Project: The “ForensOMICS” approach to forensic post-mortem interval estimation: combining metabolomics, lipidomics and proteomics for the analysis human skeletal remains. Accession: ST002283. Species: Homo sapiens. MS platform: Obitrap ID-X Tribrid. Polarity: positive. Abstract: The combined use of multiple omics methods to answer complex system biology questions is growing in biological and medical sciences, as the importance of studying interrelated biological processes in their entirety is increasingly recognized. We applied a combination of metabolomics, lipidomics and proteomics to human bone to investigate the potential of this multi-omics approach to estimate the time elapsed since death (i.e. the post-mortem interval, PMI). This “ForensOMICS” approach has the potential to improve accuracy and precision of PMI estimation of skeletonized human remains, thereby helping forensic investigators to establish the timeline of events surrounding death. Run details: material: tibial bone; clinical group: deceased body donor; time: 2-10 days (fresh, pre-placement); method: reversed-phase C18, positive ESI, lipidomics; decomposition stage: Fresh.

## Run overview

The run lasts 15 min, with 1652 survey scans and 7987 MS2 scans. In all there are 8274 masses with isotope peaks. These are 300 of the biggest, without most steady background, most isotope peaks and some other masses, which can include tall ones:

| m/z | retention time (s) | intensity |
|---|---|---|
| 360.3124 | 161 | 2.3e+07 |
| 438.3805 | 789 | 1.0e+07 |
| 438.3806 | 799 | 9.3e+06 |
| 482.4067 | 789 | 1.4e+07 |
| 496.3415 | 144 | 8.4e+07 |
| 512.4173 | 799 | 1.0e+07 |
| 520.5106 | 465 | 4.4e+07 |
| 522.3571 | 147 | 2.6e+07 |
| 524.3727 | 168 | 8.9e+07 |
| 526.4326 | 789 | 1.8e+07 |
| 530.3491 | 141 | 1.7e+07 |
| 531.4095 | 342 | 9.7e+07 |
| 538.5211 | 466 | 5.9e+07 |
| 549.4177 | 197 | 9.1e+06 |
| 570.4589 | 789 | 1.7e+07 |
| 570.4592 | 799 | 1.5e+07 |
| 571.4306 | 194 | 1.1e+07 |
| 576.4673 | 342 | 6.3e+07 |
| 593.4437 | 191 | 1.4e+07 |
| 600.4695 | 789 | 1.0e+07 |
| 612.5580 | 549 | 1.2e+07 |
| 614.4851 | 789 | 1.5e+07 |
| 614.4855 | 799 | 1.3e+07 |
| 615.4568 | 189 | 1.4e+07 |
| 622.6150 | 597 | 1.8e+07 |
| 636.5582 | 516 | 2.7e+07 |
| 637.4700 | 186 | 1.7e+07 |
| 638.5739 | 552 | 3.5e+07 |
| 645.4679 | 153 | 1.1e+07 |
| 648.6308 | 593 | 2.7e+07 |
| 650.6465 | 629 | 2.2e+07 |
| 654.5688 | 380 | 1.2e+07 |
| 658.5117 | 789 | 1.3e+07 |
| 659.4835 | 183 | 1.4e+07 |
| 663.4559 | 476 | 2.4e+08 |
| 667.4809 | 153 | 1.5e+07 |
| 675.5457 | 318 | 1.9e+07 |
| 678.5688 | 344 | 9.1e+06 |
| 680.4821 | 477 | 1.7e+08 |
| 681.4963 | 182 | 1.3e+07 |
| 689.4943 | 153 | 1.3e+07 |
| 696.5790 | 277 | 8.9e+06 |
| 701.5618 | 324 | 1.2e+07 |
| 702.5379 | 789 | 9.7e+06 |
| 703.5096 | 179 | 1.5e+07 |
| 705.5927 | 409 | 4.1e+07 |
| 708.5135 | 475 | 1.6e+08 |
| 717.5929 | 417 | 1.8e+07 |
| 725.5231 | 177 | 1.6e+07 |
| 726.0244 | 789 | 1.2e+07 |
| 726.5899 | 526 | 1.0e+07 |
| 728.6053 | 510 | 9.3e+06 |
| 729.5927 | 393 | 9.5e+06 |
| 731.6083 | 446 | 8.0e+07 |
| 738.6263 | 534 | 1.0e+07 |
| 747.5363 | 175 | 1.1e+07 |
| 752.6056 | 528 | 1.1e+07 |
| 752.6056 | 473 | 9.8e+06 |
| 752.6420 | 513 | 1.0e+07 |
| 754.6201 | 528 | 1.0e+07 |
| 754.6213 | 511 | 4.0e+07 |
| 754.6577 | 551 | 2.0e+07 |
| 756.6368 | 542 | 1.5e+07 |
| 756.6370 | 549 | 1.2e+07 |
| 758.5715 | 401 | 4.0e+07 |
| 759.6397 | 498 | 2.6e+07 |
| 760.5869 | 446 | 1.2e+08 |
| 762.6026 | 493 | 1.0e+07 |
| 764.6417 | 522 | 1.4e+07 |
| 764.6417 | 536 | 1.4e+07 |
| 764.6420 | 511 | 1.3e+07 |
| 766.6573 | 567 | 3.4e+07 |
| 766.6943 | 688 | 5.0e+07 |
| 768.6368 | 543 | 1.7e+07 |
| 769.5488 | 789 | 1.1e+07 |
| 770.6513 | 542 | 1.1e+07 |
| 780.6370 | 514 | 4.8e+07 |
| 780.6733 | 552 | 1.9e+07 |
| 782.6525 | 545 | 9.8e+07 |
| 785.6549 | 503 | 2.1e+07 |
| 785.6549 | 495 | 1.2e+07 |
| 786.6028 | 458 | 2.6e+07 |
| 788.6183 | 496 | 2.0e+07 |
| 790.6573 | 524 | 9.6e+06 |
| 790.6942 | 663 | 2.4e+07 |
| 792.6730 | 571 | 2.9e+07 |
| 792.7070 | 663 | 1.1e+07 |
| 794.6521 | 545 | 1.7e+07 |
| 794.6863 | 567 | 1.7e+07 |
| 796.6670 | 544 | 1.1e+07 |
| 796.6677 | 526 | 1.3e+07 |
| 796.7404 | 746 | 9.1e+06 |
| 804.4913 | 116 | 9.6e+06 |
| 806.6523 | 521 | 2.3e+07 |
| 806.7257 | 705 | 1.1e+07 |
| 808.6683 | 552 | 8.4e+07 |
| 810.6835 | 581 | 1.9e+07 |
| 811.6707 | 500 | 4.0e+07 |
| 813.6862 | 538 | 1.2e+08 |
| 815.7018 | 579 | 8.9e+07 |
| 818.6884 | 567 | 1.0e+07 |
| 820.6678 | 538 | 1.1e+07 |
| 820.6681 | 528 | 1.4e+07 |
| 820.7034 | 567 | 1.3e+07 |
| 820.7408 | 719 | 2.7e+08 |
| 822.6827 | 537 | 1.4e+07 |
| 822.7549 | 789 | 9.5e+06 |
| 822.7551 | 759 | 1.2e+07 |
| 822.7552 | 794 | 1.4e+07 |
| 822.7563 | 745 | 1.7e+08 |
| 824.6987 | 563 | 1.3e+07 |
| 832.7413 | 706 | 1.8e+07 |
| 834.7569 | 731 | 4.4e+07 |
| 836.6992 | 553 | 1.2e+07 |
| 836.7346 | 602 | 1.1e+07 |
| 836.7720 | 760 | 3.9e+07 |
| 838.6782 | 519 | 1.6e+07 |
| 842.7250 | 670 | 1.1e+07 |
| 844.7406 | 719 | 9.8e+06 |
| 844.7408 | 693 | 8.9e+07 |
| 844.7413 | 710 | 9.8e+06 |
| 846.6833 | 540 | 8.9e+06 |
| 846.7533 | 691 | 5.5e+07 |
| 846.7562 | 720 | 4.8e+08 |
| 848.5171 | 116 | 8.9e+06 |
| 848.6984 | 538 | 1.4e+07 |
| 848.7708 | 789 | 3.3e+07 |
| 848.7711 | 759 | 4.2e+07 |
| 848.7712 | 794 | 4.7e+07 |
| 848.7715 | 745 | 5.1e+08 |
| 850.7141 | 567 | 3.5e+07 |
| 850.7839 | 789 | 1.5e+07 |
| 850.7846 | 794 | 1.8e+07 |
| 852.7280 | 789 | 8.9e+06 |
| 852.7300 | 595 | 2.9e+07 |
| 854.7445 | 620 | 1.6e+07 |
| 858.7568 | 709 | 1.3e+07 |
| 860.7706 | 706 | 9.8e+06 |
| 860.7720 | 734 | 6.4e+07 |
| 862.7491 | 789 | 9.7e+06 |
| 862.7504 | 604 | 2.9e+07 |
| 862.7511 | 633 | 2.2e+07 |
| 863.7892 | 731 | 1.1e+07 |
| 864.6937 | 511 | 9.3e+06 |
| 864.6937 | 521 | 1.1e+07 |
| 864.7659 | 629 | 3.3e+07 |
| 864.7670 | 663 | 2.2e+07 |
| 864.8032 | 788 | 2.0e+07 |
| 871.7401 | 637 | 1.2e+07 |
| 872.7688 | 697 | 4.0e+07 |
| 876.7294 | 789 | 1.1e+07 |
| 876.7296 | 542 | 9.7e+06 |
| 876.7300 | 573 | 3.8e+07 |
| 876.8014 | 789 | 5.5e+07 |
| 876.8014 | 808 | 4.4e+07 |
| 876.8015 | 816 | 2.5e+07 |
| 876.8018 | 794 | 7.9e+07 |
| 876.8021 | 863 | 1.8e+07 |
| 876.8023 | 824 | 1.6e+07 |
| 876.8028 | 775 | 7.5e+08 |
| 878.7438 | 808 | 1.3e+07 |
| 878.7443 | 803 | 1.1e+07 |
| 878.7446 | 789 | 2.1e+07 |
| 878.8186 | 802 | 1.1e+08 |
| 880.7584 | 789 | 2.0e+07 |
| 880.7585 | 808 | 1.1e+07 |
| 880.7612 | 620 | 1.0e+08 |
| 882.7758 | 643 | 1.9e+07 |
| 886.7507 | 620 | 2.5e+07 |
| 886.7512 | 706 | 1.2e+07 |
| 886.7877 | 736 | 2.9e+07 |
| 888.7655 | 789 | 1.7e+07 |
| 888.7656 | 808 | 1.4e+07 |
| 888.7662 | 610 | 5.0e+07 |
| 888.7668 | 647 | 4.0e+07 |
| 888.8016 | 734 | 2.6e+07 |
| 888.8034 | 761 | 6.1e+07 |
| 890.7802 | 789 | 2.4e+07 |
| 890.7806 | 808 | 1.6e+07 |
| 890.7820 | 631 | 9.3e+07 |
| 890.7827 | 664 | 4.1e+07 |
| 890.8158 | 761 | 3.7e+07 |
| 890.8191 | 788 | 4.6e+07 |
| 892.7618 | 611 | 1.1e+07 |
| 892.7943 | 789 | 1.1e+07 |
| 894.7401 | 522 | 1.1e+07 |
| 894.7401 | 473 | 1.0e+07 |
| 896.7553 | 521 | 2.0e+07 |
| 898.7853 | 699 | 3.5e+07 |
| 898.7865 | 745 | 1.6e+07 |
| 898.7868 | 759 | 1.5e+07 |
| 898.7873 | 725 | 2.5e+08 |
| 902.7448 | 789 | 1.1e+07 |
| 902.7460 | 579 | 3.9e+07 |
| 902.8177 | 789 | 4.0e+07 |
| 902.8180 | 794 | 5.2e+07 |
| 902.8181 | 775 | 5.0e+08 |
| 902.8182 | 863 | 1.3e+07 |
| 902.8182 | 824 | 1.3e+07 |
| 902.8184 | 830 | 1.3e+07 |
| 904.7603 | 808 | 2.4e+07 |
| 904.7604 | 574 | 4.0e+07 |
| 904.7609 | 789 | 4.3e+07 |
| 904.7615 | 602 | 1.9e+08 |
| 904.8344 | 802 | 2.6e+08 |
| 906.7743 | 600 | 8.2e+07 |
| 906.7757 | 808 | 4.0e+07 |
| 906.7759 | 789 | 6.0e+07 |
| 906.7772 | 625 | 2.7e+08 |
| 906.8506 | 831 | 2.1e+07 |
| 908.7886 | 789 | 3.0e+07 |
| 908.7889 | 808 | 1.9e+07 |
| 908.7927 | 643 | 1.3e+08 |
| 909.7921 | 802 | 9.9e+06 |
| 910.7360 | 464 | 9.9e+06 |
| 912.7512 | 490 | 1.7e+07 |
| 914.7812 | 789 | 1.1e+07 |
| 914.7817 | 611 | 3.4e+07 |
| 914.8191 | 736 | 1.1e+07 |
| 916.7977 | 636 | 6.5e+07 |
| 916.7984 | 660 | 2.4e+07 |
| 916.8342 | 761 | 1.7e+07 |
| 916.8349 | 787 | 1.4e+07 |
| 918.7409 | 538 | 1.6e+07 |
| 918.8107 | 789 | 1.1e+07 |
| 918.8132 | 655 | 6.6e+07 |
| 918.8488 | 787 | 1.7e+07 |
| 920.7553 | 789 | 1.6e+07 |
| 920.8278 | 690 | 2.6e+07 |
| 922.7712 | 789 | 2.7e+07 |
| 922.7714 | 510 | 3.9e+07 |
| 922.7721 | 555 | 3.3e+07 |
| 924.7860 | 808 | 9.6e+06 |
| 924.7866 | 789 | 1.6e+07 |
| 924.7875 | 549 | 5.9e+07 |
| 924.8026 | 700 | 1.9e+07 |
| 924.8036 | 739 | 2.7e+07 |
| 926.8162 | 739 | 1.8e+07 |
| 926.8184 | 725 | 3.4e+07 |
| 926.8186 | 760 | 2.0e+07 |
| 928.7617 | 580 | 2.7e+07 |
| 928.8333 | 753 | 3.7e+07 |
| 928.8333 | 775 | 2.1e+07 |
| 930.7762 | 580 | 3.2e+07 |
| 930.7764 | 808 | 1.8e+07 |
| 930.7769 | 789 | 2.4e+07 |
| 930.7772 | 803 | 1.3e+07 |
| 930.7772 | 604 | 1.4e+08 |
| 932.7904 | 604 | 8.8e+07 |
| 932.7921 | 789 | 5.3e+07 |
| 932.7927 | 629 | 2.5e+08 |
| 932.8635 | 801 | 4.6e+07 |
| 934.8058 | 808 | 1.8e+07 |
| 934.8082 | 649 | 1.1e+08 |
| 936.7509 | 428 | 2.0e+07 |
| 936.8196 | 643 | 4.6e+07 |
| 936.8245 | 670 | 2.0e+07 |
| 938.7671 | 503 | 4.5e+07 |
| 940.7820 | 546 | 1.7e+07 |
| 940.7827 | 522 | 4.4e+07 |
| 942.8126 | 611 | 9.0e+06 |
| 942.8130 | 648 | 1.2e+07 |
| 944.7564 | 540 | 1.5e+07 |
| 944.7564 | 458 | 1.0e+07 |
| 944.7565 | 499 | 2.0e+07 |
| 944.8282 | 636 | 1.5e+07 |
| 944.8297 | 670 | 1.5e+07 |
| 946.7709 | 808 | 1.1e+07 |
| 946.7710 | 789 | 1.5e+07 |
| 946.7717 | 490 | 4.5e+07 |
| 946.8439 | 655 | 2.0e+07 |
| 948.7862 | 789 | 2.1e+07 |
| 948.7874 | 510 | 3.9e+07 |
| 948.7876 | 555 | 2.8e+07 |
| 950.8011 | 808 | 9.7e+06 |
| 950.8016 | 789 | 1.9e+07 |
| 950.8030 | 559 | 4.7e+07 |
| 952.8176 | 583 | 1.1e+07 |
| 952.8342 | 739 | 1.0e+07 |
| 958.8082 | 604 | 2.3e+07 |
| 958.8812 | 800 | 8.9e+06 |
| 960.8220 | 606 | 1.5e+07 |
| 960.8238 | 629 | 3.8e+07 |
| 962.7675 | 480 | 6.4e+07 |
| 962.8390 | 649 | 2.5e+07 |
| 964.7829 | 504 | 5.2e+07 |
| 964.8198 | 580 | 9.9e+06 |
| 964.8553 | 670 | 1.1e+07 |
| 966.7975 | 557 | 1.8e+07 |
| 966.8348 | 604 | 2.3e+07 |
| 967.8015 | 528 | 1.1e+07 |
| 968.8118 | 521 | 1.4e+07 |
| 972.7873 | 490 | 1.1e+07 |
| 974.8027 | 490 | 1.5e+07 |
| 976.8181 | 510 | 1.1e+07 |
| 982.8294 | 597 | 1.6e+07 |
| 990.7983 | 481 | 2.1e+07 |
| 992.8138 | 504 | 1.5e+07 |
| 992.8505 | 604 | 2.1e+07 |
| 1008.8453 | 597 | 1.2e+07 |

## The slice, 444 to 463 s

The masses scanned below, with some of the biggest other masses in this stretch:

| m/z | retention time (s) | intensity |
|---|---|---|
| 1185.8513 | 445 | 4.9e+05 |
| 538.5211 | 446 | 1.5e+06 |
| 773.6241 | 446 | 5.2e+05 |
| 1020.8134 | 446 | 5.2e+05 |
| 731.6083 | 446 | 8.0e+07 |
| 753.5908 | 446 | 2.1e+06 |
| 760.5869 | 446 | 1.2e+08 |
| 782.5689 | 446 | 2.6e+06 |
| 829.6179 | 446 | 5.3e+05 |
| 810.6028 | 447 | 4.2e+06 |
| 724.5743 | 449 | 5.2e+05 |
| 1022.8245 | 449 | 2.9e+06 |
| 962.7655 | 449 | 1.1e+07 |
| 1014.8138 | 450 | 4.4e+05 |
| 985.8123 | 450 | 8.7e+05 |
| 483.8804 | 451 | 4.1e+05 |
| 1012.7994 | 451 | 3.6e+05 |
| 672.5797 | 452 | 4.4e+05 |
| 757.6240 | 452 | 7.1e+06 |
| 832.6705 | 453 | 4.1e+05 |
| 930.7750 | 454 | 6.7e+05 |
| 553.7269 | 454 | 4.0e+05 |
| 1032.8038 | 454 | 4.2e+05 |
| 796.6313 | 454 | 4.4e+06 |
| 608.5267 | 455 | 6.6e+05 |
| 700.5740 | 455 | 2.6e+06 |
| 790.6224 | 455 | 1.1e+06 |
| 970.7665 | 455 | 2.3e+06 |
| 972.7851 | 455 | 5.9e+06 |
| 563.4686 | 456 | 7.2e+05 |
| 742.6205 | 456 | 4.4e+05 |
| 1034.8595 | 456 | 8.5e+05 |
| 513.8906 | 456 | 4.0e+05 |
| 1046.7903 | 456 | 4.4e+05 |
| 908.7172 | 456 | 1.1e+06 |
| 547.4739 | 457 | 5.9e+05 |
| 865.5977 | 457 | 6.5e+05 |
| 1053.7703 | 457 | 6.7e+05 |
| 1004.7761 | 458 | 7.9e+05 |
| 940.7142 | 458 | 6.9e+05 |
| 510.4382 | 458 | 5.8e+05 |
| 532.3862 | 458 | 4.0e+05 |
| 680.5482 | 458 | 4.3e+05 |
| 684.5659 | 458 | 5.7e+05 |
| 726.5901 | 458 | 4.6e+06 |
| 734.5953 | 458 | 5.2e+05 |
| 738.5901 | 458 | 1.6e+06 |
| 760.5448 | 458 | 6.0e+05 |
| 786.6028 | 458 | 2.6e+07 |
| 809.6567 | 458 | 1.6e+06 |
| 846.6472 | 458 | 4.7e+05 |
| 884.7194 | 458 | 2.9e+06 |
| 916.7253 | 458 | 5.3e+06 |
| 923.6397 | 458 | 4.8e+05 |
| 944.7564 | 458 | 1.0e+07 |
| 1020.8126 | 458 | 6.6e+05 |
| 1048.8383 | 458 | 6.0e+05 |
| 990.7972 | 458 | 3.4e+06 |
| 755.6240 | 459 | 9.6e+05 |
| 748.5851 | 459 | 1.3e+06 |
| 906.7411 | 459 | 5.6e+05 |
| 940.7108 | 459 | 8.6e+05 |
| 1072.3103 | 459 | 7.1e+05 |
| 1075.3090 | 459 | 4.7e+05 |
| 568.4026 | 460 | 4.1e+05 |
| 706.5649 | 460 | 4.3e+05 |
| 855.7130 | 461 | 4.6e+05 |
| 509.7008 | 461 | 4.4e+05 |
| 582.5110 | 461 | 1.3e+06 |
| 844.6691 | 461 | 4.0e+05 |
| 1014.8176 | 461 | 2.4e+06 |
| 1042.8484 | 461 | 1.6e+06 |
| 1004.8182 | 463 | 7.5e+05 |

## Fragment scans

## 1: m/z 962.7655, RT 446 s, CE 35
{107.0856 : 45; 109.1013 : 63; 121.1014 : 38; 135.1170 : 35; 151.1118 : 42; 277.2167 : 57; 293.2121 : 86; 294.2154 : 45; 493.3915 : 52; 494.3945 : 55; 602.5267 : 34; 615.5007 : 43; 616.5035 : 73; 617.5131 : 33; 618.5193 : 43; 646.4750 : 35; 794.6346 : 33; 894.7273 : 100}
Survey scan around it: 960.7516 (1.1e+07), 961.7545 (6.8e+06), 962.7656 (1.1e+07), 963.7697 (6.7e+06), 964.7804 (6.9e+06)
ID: Low-mass fragments fit 151.1118 C10H15O+, 109.1013 C8H13+, 107.0856 C8H11+.

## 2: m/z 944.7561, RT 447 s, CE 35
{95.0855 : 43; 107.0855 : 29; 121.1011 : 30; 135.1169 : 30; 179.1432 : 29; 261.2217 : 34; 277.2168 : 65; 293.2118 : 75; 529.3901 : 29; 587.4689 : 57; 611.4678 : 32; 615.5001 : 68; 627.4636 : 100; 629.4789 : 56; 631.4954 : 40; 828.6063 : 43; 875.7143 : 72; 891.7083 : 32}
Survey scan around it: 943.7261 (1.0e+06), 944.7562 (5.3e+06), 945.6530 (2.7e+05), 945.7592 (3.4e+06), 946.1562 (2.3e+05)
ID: Ion C57H102NO9+, likely [M+NH4]+ of C57H98O9; structure open.
Peak assignments: 891.7083: C57H95O7+; 631.4954: C39H67O6+; 629.4789: C39H65O6+; 627.4636: C39H63O6+; 615.5001: C39H67O5+; 611.4678: C39H63O5+; 587.4689: C37H63O5+; 529.3901: C33H53O5+; 293.2118: C18H29O3+; 277.2168: C18H29O2+; 261.2217: C18H29O+; 179.1432: C12H19O+; 107.0855: C8H11+; 95.0855: C7H11+

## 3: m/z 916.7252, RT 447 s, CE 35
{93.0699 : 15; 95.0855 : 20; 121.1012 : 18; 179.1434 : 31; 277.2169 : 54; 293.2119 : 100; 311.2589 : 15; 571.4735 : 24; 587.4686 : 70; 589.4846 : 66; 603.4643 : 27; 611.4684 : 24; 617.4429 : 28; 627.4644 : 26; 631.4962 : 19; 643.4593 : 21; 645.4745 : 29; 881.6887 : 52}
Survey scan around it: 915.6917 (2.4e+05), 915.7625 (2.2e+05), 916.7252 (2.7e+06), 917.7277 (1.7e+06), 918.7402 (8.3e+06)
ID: Best ion formula, uncertain: C55H98NO9+.
Peak assignments: 881.6887: C55H93O8+; 645.4745: C39H65O7+; 643.4593: C39H63O7+; 631.4962: C39H67O6+; 627.4644: C39H63O6+; 617.4429: C37H61O7+; 611.4684: C39H63O5+; 603.4643: C37H63O6+; 589.4846: C37H65O5+; 587.4686: C37H63O5+; 571.4735: C37H63O4+; 311.2589: C19H35O3+; 293.2119: C18H29O3+; 277.2169: C18H29O2+; 179.1434: C12H19O+; 95.0855: C7H11+; 93.0699: C7H9+

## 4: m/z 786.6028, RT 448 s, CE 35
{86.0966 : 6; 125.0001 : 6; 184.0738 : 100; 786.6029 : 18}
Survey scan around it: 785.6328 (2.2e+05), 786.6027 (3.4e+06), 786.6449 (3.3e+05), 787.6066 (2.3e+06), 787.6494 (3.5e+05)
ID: Ion formula C44H85NO8P+; adduct and structure open. Class: Glycerophospholipids.
Peak assignments: 786.6029: precursor; 184.0738: C5H15NO4P+; 125.0001: C2H6O4P+; 86.0966: C5H12N+

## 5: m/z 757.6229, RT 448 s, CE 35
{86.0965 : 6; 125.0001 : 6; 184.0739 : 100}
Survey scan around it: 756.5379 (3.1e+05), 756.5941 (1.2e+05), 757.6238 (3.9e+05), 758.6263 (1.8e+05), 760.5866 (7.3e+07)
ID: Lipid: SM 38:2;O2 (C43H85N2O6P, [M+H]+).
Peak assignments: 184.0739: C5H15NO4P+; 125.0001: C2H6O4P+; 86.0965: C5H12N+

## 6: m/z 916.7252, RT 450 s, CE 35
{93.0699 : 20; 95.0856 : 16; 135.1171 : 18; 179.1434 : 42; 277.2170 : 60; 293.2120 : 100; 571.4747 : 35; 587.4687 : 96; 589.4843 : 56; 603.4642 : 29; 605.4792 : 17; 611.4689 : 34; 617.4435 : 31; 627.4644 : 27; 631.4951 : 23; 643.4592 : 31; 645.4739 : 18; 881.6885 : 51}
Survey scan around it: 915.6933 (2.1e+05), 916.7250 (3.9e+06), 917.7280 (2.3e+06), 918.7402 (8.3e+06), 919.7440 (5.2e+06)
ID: Best ion formula, uncertain: C55H98NO9+.
Peak assignments: 881.6885: C55H93O8+; 645.4739: C39H65O7+; 643.4592: C39H63O7+; 631.4951: C39H67O6+; 627.4644: C39H63O6+; 617.4435: C37H61O7+; 611.4689: C39H63O5+; 605.4792: C37H65O6+; 603.4642: C37H63O6+; 589.4843: C37H65O5+; 587.4687: C37H63O5+; 571.4747: C37H63O4+; 293.2120: C18H29O3+; 277.2170: C18H29O2+; 179.1434: C12H19O+; 95.0856: C7H11+; 93.0699: C7H9+

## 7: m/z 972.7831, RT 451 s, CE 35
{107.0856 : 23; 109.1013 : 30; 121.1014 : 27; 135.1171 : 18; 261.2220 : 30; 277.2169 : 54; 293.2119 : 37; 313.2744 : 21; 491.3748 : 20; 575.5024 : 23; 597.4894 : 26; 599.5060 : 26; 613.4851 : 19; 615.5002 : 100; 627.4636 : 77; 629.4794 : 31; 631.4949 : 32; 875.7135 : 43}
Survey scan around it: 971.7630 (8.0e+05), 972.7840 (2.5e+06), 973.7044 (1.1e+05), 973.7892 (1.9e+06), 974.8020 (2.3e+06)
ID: Low-mass fragments fit 109.1013 C8H13+, 107.0856 C8H11+.

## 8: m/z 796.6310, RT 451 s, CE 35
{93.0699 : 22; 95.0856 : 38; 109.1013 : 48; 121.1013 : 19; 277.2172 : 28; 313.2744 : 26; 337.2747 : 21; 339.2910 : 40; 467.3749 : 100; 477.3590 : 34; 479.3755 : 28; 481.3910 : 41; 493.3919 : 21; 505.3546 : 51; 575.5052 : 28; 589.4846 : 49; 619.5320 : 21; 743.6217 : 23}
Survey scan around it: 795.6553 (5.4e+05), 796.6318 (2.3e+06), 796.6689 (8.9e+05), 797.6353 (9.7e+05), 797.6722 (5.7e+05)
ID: Low-mass fragments fit 109.1013 C8H13+, 95.0856 C7H11+, 93.0699 C7H9+.

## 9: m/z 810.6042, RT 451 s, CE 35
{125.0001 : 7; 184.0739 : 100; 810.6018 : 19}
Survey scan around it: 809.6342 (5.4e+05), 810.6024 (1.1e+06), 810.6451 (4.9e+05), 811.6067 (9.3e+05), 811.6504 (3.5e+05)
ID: Lipid: PC 38:4 (C46H84NO8P, [M+H]+).
Peak assignments: 810.6018: precursor; 184.0739: C5H15NO4P+; 125.0001: C2H6O4P+

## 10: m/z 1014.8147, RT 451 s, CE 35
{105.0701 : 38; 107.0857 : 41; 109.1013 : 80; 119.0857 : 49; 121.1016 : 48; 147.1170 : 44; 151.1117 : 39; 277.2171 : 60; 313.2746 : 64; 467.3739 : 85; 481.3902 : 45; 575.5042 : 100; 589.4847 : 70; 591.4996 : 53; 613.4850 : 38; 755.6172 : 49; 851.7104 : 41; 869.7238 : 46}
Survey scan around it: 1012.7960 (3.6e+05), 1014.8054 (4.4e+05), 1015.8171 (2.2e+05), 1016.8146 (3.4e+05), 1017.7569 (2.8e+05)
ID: Low-mass fragments fit 151.1117 C10H15O+, 147.1170 C11H15+, 119.0857 C9H11+, 109.1013 C8H13+, 107.0857 C8H11+, 105.0701 C8H9+.

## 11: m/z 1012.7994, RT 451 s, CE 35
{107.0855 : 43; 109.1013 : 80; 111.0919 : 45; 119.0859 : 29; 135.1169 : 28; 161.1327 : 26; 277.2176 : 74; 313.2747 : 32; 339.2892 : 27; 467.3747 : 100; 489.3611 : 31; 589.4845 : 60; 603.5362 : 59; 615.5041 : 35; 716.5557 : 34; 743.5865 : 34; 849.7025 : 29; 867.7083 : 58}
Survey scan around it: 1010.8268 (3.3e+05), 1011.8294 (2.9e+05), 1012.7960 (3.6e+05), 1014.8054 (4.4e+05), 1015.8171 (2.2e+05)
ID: Low-mass fragments fit 161.1327 C12H17+, 119.0859 C9H11+, 111.0919 C6H11N2+, 109.1013 C8H13+, 107.0855 C8H11+.

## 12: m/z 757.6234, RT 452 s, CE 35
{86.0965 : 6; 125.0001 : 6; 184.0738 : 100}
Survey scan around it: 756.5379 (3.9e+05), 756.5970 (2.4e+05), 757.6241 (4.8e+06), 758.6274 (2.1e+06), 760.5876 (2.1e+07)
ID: [M+H]+ of SM 38:2;O2, C43H85N2O6P.
Peak assignments: 184.0738: C5H15NO4P+; 125.0001: C2H6O4P+; 86.0965: C5H12N+

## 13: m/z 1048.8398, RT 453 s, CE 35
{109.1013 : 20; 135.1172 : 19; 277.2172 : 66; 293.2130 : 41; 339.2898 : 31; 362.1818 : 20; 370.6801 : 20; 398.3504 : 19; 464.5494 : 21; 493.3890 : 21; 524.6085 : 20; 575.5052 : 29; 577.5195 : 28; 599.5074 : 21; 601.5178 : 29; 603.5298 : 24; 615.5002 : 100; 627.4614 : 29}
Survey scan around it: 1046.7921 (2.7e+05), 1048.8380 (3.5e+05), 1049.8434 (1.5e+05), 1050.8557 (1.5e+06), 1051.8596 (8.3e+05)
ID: Low-mass fragments fit 109.1013 C8H13+.

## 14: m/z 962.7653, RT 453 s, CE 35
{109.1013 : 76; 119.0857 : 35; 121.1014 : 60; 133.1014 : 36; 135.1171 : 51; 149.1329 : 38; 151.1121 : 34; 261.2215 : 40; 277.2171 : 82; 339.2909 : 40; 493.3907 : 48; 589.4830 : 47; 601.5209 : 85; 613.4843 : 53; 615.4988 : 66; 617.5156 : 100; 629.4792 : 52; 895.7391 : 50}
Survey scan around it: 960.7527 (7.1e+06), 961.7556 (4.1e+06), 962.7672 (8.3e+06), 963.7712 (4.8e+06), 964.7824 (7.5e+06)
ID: Low-mass fragments fit 151.1121 C10H15O+, 149.1329 C11H17+, 133.1014 C10H13+, 119.0857 C9H11+, 109.1013 C8H13+.

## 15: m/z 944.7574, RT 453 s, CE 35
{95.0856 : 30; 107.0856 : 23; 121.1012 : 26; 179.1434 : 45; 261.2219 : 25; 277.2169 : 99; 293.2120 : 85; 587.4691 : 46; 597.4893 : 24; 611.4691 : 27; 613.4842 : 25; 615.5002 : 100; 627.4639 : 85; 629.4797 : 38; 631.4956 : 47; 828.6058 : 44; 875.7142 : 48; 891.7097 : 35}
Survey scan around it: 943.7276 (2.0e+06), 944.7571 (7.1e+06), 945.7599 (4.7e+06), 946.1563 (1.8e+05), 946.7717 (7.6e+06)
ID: Ion C57H102NO9+, likely [M+NH4]+ of C57H98O9; structure open.
Peak assignments: 891.7097: C57H95O7+; 631.4956: C39H67O6+; 629.4797: C39H65O6+; 627.4639: C39H63O6+; 615.5002: C39H67O5+; 613.4842: C39H65O5+; 611.4691: C39H63O5+; 597.4893: C39H65O4+; 587.4691: C37H63O5+; 293.2120: C18H29O3+; 277.2169: C18H29O2+; 261.2219: C18H29O+; 179.1434: C12H19O+; 107.0856: C8H11+; 95.0856: C7H11+

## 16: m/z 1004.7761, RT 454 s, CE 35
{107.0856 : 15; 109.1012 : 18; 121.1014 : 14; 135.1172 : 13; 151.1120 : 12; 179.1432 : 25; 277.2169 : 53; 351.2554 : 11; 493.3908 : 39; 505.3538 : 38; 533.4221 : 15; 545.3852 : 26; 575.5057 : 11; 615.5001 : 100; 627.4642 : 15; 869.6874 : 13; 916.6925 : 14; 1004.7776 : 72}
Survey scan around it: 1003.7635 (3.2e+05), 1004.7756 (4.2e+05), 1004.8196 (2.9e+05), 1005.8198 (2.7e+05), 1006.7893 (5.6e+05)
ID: Low-mass fragments fit 151.1120 C10H15O+, 109.1012 C8H13+, 107.0856 C8H11+.

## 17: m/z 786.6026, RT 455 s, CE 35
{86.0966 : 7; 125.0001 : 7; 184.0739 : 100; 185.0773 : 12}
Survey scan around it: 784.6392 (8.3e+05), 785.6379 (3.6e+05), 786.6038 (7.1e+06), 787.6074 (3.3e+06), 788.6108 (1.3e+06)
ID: Ion formula C44H85NO8P+; adduct and structure open. Class: Glycerophospholipids.
Peak assignments: 184.0739: C5H15NO4P+; 125.0001: C2H6O4P+; 86.0966: C5H12N+

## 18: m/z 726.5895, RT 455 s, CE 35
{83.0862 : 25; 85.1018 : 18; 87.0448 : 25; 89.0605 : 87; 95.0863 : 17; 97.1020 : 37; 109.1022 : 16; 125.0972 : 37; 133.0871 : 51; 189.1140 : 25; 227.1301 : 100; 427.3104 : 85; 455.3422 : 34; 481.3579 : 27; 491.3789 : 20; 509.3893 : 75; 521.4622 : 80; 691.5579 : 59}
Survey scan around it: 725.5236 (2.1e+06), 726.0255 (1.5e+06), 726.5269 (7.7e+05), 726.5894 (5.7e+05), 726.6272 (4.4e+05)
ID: Best ion formula, uncertain: C42H80NO8+. The spectrum may be mixed.

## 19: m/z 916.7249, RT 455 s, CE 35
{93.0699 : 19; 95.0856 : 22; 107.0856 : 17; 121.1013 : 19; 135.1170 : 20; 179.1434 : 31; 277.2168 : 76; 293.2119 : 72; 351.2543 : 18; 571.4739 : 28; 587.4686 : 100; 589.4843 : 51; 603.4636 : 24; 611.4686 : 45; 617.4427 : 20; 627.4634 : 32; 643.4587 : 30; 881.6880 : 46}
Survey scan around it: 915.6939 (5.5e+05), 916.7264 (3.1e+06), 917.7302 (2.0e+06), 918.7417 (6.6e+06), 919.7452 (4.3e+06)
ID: Best ion formula, uncertain: C55H98NO9+.
Peak assignments: 881.6880: C55H93O8+; 643.4587: C39H63O7+; 627.4634: C39H63O6+; 617.4427: C37H61O7+; 611.4686: C39H63O5+; 603.4636: C37H63O6+; 589.4843: C37H65O5+; 587.4686: C37H63O5+; 571.4739: C37H63O4+; 351.2543: C21H35O4+; 293.2119: C18H29O3+; 277.2168: C18H29O2+; 179.1434: C12H19O+; 107.0856: C8H11+; 95.0856: C7H11+; 93.0699: C7H9+

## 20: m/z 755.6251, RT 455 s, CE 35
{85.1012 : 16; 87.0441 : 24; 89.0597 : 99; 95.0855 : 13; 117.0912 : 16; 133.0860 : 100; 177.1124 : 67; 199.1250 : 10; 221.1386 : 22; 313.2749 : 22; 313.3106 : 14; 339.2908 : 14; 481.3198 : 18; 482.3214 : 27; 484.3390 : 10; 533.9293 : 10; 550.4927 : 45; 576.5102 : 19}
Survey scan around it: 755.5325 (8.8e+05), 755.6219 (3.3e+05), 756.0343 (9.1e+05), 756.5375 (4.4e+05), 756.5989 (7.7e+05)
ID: Best ion formula, uncertain: C44H84NO8+. The selected precursor is its M+1 isotope peak. The spectrum may be mixed.

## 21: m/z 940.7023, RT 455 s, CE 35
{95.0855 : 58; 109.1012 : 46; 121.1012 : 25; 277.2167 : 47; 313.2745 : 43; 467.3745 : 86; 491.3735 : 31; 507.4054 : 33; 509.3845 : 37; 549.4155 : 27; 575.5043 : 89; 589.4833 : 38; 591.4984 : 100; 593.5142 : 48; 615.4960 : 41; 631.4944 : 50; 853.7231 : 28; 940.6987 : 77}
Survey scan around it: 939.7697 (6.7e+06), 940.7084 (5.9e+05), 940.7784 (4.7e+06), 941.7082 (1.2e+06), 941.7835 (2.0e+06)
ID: Low-mass fragments fit 109.1012 C8H13+, 95.0855 C7H11+. The spectrum may be mixed.

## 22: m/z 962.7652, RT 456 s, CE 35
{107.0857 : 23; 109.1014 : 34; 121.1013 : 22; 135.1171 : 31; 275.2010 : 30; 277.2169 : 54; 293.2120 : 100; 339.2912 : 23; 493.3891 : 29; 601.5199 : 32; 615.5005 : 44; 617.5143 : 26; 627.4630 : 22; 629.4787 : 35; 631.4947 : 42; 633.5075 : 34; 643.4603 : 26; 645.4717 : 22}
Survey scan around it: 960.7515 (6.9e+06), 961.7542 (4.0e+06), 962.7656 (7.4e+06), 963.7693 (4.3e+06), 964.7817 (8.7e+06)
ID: Low-mass fragments fit 109.1014 C8H13+, 107.0857 C8H11+.

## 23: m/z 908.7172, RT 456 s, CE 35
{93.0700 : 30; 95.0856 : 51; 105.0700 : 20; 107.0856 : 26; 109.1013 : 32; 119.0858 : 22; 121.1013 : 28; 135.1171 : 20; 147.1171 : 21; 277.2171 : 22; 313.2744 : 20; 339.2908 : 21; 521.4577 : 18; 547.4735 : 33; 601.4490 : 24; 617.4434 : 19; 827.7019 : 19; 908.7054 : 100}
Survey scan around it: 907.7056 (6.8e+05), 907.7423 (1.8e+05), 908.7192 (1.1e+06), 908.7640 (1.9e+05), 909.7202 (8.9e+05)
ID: Low-mass fragments fit 147.1171 C11H15+, 119.0858 C9H11+, 109.1013 C8H13+, 107.0856 C8H11+, 105.0700 C8H9+, 95.0856 C7H11+, 93.0700 C7H9+.

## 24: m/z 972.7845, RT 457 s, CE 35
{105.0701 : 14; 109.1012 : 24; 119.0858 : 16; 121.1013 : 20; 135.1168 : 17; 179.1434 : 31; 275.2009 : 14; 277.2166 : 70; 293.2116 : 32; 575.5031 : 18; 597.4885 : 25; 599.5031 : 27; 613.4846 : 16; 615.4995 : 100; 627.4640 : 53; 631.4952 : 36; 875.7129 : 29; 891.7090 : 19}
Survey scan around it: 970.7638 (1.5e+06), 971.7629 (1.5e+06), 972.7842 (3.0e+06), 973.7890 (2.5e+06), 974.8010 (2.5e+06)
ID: Low-mass fragments fit 119.0858 C9H11+, 109.1012 C8H13+, 105.0701 C8H9+.

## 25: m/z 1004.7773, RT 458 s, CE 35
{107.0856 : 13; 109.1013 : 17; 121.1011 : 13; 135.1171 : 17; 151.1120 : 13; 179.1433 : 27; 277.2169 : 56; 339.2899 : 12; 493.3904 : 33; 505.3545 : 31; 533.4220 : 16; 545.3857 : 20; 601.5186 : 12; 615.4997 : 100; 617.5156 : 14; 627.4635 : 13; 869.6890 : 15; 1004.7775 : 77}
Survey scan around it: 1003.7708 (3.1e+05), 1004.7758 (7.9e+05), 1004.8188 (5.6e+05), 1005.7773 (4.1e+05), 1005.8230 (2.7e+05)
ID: Low-mass fragments fit 151.1120 C10H15O+, 109.1013 C8H13+, 107.0856 C8H11+.

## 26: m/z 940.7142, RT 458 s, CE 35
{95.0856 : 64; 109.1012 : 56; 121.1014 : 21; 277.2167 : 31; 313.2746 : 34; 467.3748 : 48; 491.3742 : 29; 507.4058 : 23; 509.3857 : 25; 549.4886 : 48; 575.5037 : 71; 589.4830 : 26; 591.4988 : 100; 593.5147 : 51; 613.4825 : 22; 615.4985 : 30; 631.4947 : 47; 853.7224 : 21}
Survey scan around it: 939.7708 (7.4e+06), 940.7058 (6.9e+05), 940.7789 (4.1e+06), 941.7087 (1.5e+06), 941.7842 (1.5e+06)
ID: Low-mass fragments fit 109.1012 C8H13+, 95.0856 C7H11+. The spectrum may be mixed.

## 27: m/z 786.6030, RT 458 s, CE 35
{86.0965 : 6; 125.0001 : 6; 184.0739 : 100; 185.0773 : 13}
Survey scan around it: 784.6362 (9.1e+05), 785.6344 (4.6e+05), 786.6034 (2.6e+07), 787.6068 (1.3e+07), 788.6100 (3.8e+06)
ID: Ion formula C44H85NO8P+; adduct and structure open. Class: Glycerophospholipids.
Peak assignments: 184.0739: C5H15NO4P+; 125.0001: C2H6O4P+; 86.0965: C5H12N+

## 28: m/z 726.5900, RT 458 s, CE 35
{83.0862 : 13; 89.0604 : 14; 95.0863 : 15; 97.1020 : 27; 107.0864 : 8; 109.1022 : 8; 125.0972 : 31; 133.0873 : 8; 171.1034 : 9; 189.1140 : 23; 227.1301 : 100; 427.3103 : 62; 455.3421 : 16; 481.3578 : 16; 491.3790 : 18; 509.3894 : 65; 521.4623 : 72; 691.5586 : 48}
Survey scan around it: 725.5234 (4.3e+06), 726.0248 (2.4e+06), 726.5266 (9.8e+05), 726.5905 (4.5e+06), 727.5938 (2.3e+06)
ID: Best ion formula, uncertain: C42H80NO8+.

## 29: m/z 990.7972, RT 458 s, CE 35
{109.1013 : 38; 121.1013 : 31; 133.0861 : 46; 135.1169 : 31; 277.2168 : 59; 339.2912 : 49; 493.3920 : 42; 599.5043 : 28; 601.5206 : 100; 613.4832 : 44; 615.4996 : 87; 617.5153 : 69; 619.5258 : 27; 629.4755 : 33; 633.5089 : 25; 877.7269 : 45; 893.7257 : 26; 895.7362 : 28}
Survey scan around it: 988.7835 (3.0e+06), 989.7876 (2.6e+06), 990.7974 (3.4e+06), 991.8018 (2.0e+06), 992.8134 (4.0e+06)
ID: Low-mass fragments fit 133.0861 C6H13O3+, 109.1013 C8H13+. Often a marker: 133.0861 (polyethylene glycol unit); isomers are possible.

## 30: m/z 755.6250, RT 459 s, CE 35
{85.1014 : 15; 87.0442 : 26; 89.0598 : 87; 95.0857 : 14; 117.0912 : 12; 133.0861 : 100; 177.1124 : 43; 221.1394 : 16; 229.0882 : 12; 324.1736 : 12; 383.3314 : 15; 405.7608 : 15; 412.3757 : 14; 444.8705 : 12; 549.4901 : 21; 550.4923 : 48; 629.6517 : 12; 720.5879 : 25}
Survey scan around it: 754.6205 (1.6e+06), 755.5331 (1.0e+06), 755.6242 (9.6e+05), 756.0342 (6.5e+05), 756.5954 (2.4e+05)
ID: Best ion formula, uncertain: C44H84NO8+. The selected precursor is its M+1 isotope peak. The spectrum may be mixed.

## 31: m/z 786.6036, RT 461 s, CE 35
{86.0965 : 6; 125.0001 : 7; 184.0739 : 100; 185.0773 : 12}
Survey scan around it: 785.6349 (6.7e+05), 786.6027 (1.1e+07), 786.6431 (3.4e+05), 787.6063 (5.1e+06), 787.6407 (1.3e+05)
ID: Ion formula C44H85NO8P+; adduct and structure open. Class: Glycerophospholipids.
Peak assignments: 184.0739: C5H15NO4P+; 125.0001: C2H6O4P+; 86.0965: C5H12N+

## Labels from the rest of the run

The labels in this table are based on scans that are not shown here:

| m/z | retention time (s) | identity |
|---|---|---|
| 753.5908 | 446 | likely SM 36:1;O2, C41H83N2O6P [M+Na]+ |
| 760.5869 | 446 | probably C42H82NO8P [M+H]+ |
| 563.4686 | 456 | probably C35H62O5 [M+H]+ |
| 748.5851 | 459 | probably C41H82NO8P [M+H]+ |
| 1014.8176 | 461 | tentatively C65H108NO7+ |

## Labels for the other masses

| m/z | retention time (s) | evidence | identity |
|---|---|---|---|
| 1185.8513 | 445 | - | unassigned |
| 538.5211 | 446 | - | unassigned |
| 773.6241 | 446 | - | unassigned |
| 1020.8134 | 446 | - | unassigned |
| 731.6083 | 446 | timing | probably [M+H]+ of the molecule that gives 753.5908 (likely SM 36:1;O2) |
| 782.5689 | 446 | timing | probably [M+Na]+ of the molecule that gives 760.5869 (C42H82NO8P) |
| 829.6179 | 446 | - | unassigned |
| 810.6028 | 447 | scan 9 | PC 38:4, C46H84NO8P [M+H]+ |
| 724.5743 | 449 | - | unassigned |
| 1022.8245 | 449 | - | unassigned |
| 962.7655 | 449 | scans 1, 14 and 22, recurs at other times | unassigned (perhaps background, or a peak's tail) |
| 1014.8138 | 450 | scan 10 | unassigned |
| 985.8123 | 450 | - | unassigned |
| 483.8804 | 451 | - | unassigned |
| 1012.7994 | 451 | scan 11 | unassigned |
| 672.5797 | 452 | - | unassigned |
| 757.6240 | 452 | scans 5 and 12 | SM 38:2;O2, C43H85N2O6P [M+H]+ |
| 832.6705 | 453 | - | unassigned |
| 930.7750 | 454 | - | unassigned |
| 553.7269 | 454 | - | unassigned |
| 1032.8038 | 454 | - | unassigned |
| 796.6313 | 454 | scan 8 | unassigned |
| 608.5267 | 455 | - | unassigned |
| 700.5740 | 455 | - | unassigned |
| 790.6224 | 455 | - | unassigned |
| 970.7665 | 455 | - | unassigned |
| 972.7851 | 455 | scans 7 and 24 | unassigned |
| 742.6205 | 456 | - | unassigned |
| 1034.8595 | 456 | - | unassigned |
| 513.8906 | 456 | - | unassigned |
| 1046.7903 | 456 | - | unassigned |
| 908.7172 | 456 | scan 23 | unassigned |
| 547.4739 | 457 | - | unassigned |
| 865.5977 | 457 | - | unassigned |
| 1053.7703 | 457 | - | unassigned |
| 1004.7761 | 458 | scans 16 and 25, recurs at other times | unassigned (perhaps background, or a peak's tail) |
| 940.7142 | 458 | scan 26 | unassigned |
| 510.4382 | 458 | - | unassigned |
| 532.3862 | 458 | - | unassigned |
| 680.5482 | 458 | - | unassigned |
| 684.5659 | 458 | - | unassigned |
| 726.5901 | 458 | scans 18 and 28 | tentatively C42H80NO8+ (the spectrum may be mixed) |
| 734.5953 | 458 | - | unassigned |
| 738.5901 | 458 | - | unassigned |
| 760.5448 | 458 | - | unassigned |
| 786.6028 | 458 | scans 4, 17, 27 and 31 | C44H85NO8P+ |
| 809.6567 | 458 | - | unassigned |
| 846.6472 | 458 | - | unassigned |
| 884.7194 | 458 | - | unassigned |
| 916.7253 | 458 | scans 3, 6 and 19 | tentatively C55H98NO9+ |
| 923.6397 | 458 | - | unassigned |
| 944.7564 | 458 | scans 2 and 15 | probably C57H98O9 [M+NH4]+ |
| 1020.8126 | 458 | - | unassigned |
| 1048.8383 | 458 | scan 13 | unassigned |
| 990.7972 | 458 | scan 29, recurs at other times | unassigned (perhaps background, or a peak's tail) |
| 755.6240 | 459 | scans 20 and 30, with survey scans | probably an isotope peak of 754.6210 |
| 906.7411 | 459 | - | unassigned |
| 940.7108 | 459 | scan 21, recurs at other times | unassigned (perhaps background, or a peak's tail) |
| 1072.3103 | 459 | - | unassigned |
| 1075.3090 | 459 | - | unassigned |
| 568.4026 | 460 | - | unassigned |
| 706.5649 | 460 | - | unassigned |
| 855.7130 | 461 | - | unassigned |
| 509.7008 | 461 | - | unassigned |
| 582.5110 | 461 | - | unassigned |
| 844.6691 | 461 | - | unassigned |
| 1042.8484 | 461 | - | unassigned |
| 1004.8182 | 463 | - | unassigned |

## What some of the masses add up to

- At 446 s, 2 masses probably come from one molecule, likely SM 36:1;O2 (C41H83N2O6P): 753.5908 [M+Na]+ and 731.6083 [M+H]+.
- At 446 s, 2 masses probably come from one molecule, C42H82NO8P: 760.5869 [M+H]+ and 782.5689 [M+Na]+.